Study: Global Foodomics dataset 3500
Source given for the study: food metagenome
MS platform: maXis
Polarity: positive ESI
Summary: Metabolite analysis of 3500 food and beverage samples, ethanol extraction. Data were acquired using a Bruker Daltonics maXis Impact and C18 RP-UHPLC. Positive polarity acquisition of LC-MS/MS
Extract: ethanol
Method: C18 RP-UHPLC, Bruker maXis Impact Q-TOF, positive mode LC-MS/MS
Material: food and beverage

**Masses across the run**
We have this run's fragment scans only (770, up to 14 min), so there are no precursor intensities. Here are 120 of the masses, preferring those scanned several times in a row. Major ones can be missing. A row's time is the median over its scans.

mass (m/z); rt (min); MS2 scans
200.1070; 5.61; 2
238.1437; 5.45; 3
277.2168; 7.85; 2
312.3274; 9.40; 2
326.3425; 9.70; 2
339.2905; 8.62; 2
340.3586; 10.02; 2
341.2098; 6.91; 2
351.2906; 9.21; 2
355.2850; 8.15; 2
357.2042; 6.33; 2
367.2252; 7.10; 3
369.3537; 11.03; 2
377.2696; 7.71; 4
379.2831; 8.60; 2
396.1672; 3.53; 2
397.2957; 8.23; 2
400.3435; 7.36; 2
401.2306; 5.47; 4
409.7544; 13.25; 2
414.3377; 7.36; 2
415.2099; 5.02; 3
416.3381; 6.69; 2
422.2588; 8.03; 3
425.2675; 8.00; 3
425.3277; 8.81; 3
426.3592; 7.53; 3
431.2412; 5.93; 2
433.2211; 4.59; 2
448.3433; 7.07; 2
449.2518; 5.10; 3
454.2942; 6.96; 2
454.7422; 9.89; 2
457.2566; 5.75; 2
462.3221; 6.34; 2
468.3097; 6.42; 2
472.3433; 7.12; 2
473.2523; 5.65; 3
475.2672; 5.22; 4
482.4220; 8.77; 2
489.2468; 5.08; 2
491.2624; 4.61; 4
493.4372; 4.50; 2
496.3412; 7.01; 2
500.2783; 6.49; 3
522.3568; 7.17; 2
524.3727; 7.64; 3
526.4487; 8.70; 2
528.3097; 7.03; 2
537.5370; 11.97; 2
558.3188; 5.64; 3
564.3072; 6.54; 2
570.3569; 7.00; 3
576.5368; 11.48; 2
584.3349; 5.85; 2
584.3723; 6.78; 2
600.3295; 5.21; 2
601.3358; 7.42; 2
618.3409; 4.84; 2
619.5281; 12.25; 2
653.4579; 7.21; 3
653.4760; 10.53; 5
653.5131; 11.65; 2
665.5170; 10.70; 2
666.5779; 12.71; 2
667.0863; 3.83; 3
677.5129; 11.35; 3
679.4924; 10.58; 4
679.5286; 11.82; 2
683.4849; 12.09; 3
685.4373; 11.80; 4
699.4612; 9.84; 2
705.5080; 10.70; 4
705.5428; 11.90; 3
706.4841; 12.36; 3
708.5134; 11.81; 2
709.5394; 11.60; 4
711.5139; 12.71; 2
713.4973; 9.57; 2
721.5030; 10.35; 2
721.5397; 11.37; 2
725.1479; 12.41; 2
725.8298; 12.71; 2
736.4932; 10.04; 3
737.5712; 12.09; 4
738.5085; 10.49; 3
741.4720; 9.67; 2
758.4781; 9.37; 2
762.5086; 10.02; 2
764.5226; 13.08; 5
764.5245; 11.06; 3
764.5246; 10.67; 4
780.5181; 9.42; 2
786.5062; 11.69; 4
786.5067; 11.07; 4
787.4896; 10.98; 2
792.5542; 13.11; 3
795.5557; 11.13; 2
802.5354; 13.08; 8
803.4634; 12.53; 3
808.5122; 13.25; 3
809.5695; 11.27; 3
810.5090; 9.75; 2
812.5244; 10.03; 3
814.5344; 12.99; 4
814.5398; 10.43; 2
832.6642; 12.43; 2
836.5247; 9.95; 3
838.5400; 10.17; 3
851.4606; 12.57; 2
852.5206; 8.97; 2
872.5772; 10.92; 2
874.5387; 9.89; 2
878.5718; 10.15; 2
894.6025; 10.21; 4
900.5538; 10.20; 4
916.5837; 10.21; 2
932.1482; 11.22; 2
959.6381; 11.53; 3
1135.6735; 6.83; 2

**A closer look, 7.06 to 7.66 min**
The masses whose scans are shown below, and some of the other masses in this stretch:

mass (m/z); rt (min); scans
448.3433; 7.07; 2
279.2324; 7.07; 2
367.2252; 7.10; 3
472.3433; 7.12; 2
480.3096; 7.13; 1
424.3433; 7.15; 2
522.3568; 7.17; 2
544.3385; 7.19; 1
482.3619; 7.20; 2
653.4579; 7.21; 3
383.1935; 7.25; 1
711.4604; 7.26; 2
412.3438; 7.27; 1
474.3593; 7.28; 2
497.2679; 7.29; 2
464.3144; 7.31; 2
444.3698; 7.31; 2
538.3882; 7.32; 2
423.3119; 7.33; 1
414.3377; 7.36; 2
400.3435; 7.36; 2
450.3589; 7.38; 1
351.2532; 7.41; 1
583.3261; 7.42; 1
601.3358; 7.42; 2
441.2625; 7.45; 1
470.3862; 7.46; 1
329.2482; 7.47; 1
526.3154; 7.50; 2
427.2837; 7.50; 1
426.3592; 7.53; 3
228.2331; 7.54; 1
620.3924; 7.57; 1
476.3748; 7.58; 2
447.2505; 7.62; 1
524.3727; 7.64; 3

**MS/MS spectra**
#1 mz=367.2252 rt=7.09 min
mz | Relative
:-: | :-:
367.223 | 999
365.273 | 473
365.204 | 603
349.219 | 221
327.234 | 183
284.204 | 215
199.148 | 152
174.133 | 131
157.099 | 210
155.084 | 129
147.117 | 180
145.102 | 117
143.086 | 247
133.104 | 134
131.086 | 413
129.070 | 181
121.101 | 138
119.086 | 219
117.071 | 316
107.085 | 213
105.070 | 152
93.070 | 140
By mass alone: 147.117 C11H15+, 145.102 C11H13+, 143.086 C11H11+, 131.086 C10H11+, 129.070 C10H9+, 119.086 C9H11+, 105.070 C8H9+, 93.070 C7H9+. Formula: undetermined. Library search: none.

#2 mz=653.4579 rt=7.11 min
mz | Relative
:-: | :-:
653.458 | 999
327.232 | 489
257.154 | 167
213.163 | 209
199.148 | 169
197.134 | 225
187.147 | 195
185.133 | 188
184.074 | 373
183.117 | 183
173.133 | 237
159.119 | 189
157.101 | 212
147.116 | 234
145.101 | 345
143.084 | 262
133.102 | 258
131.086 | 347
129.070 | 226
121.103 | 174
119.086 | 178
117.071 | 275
The ion at 327.232 would be the monomer if this is a proton-bound dimer. By mass alone: 173.133 C13H17+, 157.101 C12H13+, 133.102 C10H13+, 131.086 C10H11+, 129.070 C10H9+, 119.086 C9H11+, 117.071 C9H9+. Formula: undetermined. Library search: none.

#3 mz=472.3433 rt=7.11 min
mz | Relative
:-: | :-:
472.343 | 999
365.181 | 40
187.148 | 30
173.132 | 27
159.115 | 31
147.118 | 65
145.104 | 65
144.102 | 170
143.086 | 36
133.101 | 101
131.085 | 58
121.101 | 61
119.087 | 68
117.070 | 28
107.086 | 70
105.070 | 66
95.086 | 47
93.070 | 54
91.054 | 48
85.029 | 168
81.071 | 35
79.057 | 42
The ion is C29H46NO4+.
Peaks:
- 81.071: C6H9+
- 85.029: C4H5O2+
- 91.054: C7H7+
- 93.070: C7H9+
- 95.086: C7H11+
- 105.070: C8H9+
- 107.086: C8H11+
- 117.070: C9H9+
- 119.087: C9H11+
- 121.101: C9H13+
- 131.085: C10H11+
- 133.101: C10H13+
- 143.086: C11H11+
- 144.102: C7H14NO2+
- 147.118: C11H15+
- 187.148: C14H19+
- 472.343: precursor

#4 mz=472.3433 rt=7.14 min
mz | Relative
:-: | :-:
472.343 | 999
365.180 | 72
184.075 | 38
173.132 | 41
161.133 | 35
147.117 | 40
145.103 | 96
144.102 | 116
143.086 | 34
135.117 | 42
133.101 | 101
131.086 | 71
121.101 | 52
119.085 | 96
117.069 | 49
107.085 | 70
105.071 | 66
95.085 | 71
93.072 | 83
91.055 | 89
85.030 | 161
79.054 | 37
The ion is C29H46NO4+.
Peaks:
- 79.054: C6H7+
- 91.055: C7H7+
- 95.085: C7H11+
- 105.071: C8H9+
- 107.085: C8H11+
- 117.069: C9H9+
- 119.085: C9H11+
- 121.101: C9H13+
- 131.086: C10H11+
- 133.101: C10H13+
- 135.117: C10H15+
- 143.086: C11H11+
- 144.102: C7H14NO2+
- 147.117: C11H15+
- 161.133: C12H17+
- 472.343: precursor

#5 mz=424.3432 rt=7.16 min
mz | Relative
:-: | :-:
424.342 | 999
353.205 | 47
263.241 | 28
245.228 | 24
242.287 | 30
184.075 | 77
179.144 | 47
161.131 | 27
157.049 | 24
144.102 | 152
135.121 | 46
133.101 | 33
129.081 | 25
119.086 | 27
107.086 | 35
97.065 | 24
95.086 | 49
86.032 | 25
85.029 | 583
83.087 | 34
The ion is C25H46NO4+.
Peaks:
- 85.029: C4H5O2+
- 95.086: C7H11+
- 97.065: C6H9O+
- 107.086: C8H11+
- 119.086: C9H11+
- 133.101: C10H13+
- 144.102: C7H14NO2+
- 157.049: C7H9O4+
- 179.144: C12H19O+
- 245.228: C18H29+
- 424.342: precursor

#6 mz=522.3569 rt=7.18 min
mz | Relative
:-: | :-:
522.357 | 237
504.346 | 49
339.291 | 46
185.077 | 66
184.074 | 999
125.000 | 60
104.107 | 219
Lipid: LPC 18:1 (C26H52NO7P, [M+H]+).
Peaks:
- 104.107: C5H14NO+
- 125.000: C2H6O4P+
- 339.291: C21H39O3+
- 504.346: C26H51NO6P+ (H2O lost)
- 522.357: precursor

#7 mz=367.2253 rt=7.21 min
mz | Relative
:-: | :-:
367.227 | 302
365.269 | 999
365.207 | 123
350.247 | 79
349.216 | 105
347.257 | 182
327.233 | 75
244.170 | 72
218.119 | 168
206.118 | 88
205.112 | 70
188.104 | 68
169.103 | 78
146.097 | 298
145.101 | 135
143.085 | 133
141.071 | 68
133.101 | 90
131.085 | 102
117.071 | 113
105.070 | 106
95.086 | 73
Best ion formula, uncertain: C22H32NaO3+. Some main peaks are unassigned, so the spectrum may be mixed.

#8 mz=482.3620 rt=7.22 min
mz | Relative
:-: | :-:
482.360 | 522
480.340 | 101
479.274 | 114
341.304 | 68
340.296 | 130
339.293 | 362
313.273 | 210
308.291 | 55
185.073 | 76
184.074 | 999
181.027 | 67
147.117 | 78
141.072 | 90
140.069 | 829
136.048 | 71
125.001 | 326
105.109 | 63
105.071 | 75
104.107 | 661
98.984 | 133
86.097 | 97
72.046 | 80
Likely the lipid LPC O-16:0 (C24H52NO6P, [M+H]+). A better scan would help confirm this.
Peaks:
- 86.097: C5H12N+
- 98.984: H4O4P+
- 104.107: C5H14NO+
- 125.001: C2H6O4P+
- 147.117: C11H15+
- 181.027: C5H10O5P+
- 482.360: precursor

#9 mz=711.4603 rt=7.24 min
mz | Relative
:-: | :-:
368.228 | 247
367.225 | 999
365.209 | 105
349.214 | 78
C44H64NaO6+; most likely C22H32O3 as [2M+Na]+. No structure assigned. This ion alone may not settle the call.
Peaks:
- 349.214: C22H30NaO2+
- 365.209: C22H30NaO3+
- 367.225: C22H32NaO3+

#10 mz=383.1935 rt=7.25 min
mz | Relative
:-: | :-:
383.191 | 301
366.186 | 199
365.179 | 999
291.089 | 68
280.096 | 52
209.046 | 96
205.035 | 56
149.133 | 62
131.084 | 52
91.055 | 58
By mass alone: 149.133 C11H17+, 91.055 C7H7+. Formula: undetermined. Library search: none.

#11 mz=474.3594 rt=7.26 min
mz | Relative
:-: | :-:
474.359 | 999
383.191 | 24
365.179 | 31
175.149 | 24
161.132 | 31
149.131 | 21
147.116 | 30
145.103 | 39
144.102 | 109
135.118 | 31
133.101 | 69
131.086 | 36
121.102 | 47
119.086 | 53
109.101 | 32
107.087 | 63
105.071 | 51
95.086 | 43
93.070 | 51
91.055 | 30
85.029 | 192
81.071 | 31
CAR 22:5, C29H47NO4, [M+H]+; acylcarnitine by its class-specific fragments.
Peaks:
- 81.071: C6H9+
- 85.029: C4H5O2+
- 91.055: C7H7+
- 93.070: C7H9+
- 95.086: C7H11+
- 105.071: C8H9+
- 107.087: C8H11+
- 109.101: C8H13+
- 119.086: C9H11+
- 121.102: C9H13+
- 131.086: C10H11+
- 133.101: C10H13+
- 135.118: C10H15+
- 144.102: C7H14NO2+
- 175.149: C13H19+
- 474.359: precursor

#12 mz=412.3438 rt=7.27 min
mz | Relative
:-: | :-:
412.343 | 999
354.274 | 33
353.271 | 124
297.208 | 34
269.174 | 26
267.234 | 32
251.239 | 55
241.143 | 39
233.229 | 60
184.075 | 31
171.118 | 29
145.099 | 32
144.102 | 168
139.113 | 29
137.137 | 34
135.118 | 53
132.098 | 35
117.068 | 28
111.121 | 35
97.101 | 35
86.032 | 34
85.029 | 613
Fragments are those of a acylcarnitine. Mass fits CAR 17:1, C24H45NO4, as [M+H]+.
Peaks:
- 85.029: C4H5O2+
- 97.101: C7H13+
- 139.113: C9H15O+
- 144.102: C7H14NO2+
- 171.118: C13H15+
- 241.143: C13H21O4+
- 297.208: C17H29O4+
- 412.343: precursor

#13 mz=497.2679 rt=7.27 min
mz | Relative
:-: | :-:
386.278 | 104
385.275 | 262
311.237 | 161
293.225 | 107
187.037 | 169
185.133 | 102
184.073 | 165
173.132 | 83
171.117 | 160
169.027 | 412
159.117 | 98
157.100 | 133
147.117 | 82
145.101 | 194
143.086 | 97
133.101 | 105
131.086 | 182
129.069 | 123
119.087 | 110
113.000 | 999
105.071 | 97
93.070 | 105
By mass alone: 171.117 C13H15+, 159.117 C12H15+, 147.117 C11H15+, 145.101 C11H13+, 143.086 C11H11+, 131.086 C10H11+, 105.071 C8H9+, 93.070 C7H9+. Formula: undetermined. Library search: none. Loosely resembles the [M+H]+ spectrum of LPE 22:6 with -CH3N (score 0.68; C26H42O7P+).

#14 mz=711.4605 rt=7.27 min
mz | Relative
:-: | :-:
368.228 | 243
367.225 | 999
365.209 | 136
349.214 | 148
C44H64NaO6+; most likely C22H32O3 as [2M+Na]+. No structure assigned. This ion alone may not settle the call.
Peaks:
- 349.214: C22H30NaO2+
- 365.209: C22H30NaO3+
- 367.225: C22H32NaO3+

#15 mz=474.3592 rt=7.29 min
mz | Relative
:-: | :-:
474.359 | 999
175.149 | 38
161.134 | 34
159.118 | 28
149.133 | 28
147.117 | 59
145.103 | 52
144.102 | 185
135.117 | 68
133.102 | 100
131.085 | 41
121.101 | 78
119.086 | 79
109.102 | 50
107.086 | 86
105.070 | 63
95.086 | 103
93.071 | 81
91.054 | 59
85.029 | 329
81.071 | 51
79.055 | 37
acylcarnitine; CAR 22:5; C29H47NO4; [M+H]+. The chain is known only by its carbons and double bonds.
Peaks:
- 79.055: C6H7+
- 81.071: C6H9+
- 85.029: C4H5O2+
- 91.054: C7H7+
- 95.086: C7H11+
- 105.070: C8H9+
- 107.086: C8H11+
- 109.102: C8H13+
- 119.086: C9H11+
- 121.101: C9H13+
- 131.085: C10H11+
- 133.102: C10H13+
- 135.117: C10H15+
- 144.102: C7H14NO2+
- 147.117: C11H15+
- 149.133: C11H17+
- 159.118: C12H15+
- 161.134: C12H17+
- 175.149: C13H19+
- 474.359: precursor

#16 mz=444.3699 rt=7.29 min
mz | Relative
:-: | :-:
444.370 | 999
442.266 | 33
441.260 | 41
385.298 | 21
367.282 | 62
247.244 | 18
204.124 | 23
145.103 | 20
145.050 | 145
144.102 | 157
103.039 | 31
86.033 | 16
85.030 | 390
Fragments are those of a acylcarnitine. Mass fits CAR 18:0;O, C25H49NO5, as [M+H]+.
Peaks:
- 85.030: C4H5O2+
- 103.039: C4H7O3+
- 144.102: C7H14NO2+
- 145.050: C6H9O4+
- 204.124: C9H18NO4+
- 444.370: precursor

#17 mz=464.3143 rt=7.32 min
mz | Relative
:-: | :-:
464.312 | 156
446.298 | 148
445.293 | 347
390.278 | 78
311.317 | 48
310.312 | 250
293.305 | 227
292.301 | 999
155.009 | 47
C23H47NO6P+; most likely C23H46NO6P as [M+H]+. No structure assigned.
Peaks:
- 292.301: C20H38N+
- 310.312: C20H40NO+
- 390.278: C20H41NO4P+ (C3H6O2 lost)
- 464.312: precursor
Chance of each structure for C23H46NO6P [M+H]+:
- CCCCCC=CCC=CCCCCCCCCNCCOP(=O)(O)OCC(O)CO (in silico): 14%
- something else: 86%

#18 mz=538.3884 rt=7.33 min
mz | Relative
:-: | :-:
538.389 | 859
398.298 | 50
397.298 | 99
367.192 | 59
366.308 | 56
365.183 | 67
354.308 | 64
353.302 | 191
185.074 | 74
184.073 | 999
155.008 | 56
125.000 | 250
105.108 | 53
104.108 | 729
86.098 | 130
LPC 19:0, C27H56NO7P, [M+H]+; lysophosphatidylcholine by its class-specific fragments. Branching and the place of the chain on the backbone are not determined.
Peaks:
- 104.108: C5H14NO+
- 125.000: C2H6O4P+
- 538.389: precursor

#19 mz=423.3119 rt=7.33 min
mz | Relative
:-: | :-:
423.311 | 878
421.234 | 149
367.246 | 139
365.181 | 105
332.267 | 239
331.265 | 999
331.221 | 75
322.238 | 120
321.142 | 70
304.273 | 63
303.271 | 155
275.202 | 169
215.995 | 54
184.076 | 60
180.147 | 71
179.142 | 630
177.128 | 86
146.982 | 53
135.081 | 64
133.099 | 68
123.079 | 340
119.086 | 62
The ion is C25H43O5+. A better scan would help confirm this.

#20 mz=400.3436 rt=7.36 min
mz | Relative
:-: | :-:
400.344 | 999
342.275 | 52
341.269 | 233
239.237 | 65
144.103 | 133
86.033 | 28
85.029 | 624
The ion is C23H46NO4+. Class: Fatty Acyls.
Peaks:
- 85.029: C4H5O2+
- 144.103: C7H14NO2+
- 239.237: C16H31O+
- 341.269: C20H37O4+ (C3H9N lost)
- 400.344: precursor

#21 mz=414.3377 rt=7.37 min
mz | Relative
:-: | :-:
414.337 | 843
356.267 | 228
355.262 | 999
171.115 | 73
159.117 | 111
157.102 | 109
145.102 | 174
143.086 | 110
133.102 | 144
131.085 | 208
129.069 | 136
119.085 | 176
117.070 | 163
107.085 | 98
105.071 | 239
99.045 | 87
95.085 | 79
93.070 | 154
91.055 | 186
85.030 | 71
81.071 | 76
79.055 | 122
The ion is C27H44NO2+.
Peaks:
- 79.055: C6H7+
- 91.055: C7H7+
- 93.070: C7H9+
- 95.085: C7H11+
- 99.045: C5H7O2+
- 105.071: C8H9+
- 107.085: C8H11+
- 117.070: C9H9+
- 119.085: C9H11+
- 129.069: C10H9+
- 131.085: C10H11+
- 133.102: C10H13+
- 143.086: C11H11+
- 145.102: C11H13+
- 157.102: C12H13+
- 159.117: C12H15+
- 414.337: precursor

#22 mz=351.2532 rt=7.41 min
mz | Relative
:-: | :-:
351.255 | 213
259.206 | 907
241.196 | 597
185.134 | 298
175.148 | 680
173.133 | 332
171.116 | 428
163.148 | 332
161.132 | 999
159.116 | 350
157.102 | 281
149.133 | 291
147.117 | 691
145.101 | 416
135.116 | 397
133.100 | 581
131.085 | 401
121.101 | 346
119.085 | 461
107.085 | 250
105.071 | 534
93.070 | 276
Likely the lipid MG 18:4 (C21H34O4, [M+H]+).
Peaks:
- 93.070: C7H9+
- 105.071: C8H9+
- 107.085: C8H11+
- 119.085: C9H11+
- 121.101: C9H13+
- 145.101: C11H13+
- 147.117: C11H15+
- 149.133: C11H17+
- 157.102: C12H13+
- 159.116: C12H15+
- 161.132: C12H17+
- 163.148: C12H19+
- 171.116: C13H15+
- 173.133: C13H17+
- 175.148: C13H19+
- 241.196: C18H25+
- 259.206: C18H27O+ (C3H8O3 lost)
- 351.255: precursor

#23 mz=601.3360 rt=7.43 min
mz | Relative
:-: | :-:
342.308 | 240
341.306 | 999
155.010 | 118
Likely the lipid LPI 18:0 (C27H53O12P, [M+H]+).
Peaks:
- 155.010: C3H8O5P+
- 341.306: C21H41O3+

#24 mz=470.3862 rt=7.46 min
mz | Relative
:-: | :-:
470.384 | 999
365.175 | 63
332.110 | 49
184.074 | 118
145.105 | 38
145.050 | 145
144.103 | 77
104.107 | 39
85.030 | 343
Fragments are those of a acylcarnitine. Mass fits CAR 20:1;O, C27H51NO5, as [M+H]+. Only the carbons, unsaturation and extra oxygens of the chain are known.
Peaks:
- 104.107: C5H14NO+
- 144.103: C7H14NO2+
- 145.050: C6H9O4+
- 470.384: precursor

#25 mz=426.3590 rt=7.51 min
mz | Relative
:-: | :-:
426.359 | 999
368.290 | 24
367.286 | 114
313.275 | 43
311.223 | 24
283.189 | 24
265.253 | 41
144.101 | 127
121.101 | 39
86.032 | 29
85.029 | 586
Fragments are those of a acylcarnitine. Mass fits CAR 18:1, C25H47NO4, as [M+H]+.
Peaks:
- 85.029: C4H5O2+
- 121.101: C9H13+
- 144.101: C7H14NO2+
- 265.253: C18H33O+
- 311.223: C18H31O4+
- 313.275: C19H37O3+
- 367.286: C22H39O4+ (C3H9N lost)
- 426.359: precursor

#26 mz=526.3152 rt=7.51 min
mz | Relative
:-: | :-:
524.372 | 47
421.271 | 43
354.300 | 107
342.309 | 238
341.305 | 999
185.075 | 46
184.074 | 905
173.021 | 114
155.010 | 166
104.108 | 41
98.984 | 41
A weak lead: LPS 18:0, C24H48NO9P, [M+H]+.
Peaks:
- 98.984: H4O4P+
- 104.108: C5H14NO+
- 155.010: C3H8O5P+
- 173.021: C3H10O6P+
- 341.305: C21H41O3+
- 354.300: C21H40NO3+

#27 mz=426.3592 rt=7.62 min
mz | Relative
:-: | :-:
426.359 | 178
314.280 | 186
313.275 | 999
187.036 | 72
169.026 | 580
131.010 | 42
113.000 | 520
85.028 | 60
The ion is C25H48NO4+. A better scan would help confirm this.

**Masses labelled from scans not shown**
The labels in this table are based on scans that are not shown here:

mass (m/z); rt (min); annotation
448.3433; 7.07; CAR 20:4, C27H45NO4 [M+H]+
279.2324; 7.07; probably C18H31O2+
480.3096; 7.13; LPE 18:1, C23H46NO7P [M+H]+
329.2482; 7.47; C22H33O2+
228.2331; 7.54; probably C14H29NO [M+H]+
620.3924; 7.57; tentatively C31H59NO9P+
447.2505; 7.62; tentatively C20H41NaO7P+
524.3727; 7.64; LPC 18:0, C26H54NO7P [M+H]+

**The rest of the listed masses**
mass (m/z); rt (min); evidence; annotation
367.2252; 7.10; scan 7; tentatively C22H32NaO3+ (the spectrum may be mixed)
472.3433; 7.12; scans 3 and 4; C29H46NO4+
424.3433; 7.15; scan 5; C25H46NO4+
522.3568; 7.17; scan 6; LPC 18:1, C26H52NO7P [M+H]+
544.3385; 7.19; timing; probably [M+Na]+ of the molecule that gives 522.3568 (LPC 18:1)
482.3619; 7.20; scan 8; likely LPC O-16:0, C24H52NO6P [M+H]+
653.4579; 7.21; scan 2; unassigned
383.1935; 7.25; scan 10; unassigned
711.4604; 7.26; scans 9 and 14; probably C22H32O3 [2M+Na]+
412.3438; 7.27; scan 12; CAR 17:1, C24H45NO4 [M+H]+
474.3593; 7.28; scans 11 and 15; CAR 22:5, C29H47NO4 [M+H]+
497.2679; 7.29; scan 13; unassigned
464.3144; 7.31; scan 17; probably C23H46NO6P [M+H]+
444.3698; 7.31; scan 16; CAR 18:0;O, C25H49NO5 [M+H]+
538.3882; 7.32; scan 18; LPC 19:0, C27H56NO7P [M+H]+
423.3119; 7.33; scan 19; probably C25H43O5+
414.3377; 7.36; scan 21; C27H44NO2+
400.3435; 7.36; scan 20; C23H46NO4+
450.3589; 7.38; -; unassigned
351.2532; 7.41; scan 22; likely MG 18:4, C21H34O4 [M+H]+
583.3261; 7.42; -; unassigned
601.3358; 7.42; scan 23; likely LPI 18:0, C27H53O12P [M+H]+
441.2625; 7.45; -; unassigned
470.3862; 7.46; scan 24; CAR 20:1;O, C27H51NO5 [M+H]+
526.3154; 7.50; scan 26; tentatively LPS 18:0, C24H48NO9P [M+H]+
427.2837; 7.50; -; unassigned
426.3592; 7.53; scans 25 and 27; CAR 18:1, C25H47NO4 [M+H]+
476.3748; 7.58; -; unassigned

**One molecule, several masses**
- At 7.17 min, 2 masses probably come from one molecule, LPC 18:1 (C26H52NO7P): 522.3568 [M+H]+ and 544.3385 [M+Na]+.